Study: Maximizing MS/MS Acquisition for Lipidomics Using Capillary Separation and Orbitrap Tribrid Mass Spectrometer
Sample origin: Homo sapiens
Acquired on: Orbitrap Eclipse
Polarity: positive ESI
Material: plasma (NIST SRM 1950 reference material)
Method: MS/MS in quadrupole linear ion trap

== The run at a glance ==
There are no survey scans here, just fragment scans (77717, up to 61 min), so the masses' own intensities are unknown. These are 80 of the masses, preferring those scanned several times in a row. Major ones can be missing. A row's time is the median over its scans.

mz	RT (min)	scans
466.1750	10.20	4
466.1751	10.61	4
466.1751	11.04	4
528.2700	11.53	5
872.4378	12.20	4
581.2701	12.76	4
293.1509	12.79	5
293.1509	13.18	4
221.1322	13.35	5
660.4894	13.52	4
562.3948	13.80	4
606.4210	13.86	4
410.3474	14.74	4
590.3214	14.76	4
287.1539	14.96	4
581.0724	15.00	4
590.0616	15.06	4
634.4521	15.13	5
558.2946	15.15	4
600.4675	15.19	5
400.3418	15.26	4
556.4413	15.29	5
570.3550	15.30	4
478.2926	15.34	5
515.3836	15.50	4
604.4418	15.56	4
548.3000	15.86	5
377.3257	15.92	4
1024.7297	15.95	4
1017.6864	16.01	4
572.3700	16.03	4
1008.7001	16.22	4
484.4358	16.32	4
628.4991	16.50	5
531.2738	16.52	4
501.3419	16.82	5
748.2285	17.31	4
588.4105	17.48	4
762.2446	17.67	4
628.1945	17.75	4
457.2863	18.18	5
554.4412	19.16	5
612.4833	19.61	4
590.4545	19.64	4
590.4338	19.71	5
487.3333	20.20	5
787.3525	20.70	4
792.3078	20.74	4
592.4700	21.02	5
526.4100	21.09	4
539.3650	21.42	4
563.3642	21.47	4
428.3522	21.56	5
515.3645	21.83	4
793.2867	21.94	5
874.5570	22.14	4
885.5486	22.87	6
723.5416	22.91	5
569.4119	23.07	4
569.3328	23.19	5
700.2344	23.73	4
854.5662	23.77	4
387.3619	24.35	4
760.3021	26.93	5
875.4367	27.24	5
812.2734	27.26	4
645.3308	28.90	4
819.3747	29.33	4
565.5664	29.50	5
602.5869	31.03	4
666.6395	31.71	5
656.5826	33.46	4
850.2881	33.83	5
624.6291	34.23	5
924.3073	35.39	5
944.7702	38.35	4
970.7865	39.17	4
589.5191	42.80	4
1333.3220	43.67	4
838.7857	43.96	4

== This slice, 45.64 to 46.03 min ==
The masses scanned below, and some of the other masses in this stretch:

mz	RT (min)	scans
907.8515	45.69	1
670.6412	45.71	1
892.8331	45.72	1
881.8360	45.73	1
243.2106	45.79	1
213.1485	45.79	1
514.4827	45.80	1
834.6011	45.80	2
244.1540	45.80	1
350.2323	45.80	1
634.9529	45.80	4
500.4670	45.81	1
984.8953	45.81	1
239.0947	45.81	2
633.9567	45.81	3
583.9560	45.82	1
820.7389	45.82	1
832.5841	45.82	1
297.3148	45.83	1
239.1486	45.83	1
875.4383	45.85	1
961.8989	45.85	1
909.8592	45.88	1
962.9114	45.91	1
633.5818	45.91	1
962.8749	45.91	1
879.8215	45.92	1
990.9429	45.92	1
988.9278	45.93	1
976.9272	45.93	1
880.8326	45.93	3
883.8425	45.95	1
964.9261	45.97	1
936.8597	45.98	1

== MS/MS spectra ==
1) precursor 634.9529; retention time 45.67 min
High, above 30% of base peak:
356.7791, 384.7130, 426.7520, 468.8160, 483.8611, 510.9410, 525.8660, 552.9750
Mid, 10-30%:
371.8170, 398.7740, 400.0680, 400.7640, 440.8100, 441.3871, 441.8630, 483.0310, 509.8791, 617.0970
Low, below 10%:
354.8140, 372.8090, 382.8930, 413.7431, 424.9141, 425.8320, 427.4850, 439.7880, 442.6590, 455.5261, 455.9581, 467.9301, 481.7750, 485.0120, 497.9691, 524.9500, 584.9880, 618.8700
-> Reads as inorganic or metal-containing ion. (p = 0.65)

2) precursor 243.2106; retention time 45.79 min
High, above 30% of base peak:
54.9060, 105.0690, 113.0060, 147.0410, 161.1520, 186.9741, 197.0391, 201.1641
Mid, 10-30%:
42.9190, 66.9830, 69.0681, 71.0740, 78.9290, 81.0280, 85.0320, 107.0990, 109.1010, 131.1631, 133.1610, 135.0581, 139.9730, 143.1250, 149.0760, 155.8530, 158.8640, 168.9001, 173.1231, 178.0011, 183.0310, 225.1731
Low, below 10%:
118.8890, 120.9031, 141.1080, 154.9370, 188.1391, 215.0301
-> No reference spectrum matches. Formula: undetermined. Precursor loses C3H6 to 201.1641.

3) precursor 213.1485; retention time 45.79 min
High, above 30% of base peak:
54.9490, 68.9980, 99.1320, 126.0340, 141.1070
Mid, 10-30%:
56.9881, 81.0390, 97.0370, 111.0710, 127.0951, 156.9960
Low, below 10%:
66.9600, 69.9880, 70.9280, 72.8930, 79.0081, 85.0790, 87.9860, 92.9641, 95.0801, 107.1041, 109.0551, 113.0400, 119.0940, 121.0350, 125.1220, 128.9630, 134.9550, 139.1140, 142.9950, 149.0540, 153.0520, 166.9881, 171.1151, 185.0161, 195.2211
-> Tentative composition C12H21O3+. A better scan would help confirm this. Some main peaks are unassigned, so the spectrum may be mixed.

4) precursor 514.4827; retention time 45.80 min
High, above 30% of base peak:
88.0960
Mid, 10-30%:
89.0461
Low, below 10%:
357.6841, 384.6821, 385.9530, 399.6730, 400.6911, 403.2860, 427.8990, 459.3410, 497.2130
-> Tentative composition C31H64NO4+. Some main peaks are unassigned, so the spectrum may be mixed.

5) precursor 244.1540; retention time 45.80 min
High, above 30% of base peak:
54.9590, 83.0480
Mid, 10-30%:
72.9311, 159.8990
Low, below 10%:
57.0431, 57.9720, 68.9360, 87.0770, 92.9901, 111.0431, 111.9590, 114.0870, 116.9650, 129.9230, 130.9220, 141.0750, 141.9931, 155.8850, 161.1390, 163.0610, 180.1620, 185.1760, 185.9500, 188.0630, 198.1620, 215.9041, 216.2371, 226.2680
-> Tentative composition C12H22NO4+.

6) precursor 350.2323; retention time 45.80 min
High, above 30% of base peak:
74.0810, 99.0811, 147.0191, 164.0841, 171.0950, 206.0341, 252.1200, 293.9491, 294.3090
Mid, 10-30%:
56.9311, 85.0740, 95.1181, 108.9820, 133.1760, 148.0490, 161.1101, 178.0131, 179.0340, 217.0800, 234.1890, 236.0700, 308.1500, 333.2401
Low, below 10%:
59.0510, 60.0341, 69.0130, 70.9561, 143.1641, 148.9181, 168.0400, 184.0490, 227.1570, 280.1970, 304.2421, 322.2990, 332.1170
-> Tentative composition C20H32NO4+. Some main peaks are unassigned, so the spectrum may be mixed.

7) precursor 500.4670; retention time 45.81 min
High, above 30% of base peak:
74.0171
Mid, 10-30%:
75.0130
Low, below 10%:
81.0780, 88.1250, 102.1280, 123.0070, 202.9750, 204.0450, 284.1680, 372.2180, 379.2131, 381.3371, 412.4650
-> Tentative composition C30H62NO4+. Some main peaks are unassigned, so the spectrum may be mixed.

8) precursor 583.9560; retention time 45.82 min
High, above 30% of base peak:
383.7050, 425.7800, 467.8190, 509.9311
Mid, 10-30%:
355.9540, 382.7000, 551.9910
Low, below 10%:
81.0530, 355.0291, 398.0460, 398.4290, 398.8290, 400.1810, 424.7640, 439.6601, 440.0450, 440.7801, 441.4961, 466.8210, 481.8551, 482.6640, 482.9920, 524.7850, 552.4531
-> Reads as inorganic or metal-containing ion. (p = 0.65)

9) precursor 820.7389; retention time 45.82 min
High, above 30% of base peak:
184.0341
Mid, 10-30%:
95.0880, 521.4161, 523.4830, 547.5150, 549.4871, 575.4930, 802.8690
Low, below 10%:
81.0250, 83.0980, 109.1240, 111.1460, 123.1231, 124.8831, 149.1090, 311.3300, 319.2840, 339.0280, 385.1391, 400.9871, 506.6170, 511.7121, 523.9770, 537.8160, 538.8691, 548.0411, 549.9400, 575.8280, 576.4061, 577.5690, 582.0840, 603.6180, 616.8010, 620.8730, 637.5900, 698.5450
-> Tentative composition C51H98NO6+. Some main peaks are unassigned, so the spectrum may be mixed.

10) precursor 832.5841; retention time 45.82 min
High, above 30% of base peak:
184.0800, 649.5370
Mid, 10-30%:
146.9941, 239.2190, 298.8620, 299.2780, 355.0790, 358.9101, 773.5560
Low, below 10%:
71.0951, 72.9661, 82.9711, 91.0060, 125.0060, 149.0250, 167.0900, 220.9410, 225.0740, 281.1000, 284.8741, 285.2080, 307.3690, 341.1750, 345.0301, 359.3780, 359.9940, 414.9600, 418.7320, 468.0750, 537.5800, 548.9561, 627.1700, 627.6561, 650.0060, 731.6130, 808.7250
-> Tentative composition C48H83NO8P+.

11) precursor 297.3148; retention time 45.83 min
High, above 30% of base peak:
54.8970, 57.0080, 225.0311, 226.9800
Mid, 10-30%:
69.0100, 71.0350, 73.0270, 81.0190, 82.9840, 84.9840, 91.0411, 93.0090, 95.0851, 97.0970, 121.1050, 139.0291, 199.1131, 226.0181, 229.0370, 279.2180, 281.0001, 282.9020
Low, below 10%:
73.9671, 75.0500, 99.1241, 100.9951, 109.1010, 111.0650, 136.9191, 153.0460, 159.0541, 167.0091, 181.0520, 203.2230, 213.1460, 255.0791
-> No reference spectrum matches. Formula: undetermined.

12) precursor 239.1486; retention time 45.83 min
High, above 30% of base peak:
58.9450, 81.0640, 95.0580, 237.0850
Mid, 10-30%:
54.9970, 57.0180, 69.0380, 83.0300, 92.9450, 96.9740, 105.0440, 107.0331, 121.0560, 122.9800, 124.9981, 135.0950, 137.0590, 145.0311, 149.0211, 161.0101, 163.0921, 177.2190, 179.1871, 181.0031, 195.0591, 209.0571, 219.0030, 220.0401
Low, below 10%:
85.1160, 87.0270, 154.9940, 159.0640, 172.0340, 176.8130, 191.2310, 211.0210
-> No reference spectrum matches. Formula: undetermined.

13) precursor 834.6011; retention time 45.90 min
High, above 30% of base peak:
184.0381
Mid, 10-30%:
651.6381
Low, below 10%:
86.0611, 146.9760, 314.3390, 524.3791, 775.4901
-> Tentative composition C48H85NO8P+. (p = 0.65).
Peaks: 184.0381 C11H6NO2+

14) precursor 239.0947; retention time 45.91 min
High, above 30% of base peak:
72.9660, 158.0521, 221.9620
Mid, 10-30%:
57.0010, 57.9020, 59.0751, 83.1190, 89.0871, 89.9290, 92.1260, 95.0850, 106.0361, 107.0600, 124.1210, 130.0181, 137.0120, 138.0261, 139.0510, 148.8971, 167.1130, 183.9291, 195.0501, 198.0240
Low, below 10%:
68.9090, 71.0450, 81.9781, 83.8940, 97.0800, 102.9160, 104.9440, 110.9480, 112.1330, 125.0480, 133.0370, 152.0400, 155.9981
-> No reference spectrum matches. Formula: undetermined.

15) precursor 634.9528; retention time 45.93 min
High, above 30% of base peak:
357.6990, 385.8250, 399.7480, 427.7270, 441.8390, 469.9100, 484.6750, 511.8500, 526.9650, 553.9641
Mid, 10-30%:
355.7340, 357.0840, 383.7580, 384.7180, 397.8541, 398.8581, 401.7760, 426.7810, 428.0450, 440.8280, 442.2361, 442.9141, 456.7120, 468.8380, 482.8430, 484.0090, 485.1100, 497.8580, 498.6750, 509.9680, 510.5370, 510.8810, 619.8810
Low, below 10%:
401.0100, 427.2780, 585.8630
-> Reads as inorganic or metal-containing ion. (p = 0.65)

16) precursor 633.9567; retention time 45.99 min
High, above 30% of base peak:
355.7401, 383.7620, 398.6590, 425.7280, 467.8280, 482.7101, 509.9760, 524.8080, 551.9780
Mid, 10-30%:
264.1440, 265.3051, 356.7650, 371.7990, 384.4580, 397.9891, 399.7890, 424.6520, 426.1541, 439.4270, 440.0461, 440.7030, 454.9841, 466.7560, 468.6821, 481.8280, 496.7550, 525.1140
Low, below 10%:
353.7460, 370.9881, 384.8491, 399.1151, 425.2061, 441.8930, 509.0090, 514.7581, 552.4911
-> Reads as inorganic or metal-containing ion. (p = 0.65)

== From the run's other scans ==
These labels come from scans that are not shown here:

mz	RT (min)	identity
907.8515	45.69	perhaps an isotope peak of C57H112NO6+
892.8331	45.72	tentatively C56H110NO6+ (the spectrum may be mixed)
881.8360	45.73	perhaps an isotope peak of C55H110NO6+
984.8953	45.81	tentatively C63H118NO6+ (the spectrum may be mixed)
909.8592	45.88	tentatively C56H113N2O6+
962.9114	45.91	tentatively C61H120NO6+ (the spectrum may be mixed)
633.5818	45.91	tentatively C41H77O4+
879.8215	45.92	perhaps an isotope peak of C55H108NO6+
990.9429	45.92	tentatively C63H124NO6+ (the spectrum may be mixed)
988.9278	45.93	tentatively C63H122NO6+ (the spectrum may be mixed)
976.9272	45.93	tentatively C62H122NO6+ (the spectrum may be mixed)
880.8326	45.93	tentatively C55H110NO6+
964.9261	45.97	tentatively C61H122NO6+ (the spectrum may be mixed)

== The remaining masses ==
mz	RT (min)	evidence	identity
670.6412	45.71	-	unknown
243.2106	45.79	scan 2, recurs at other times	unknown (perhaps background, or a peak's tail)
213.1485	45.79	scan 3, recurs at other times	tentatively C12H21O3+ (the spectrum may be mixed) (perhaps background, or a peak's tail)
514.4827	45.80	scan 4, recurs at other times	tentatively C31H64NO4+ (the spectrum may be mixed) (perhaps background, or a peak's tail)
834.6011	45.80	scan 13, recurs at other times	tentatively C48H85NO8P+ (perhaps background, or a peak's tail)
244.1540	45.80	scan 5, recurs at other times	tentatively C12H22NO4+ (perhaps background, or a peak's tail)
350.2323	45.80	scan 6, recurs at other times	tentatively C20H32NO4+ (the spectrum may be mixed) (perhaps background, or a peak's tail)
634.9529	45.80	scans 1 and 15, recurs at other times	probably an inorganic or metal-containing ion (perhaps background, or a peak's tail)
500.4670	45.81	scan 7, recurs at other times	tentatively C30H62NO4+ (the spectrum may be mixed) (perhaps background, or a peak's tail)
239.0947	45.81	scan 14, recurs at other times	unknown (perhaps background, or a peak's tail)
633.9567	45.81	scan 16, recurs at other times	probably an inorganic or metal-containing ion (perhaps background, or a peak's tail)
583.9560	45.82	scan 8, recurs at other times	probably an inorganic or metal-containing ion (perhaps background, or a peak's tail)
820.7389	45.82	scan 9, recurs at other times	tentatively C51H98NO6+ (the spectrum may be mixed) (perhaps background, or a peak's tail)
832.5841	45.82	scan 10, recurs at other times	tentatively C48H83NO8P+ (perhaps background, or a peak's tail)
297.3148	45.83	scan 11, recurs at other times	unknown (perhaps background, or a peak's tail)
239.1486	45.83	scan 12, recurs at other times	unknown (perhaps background, or a peak's tail)
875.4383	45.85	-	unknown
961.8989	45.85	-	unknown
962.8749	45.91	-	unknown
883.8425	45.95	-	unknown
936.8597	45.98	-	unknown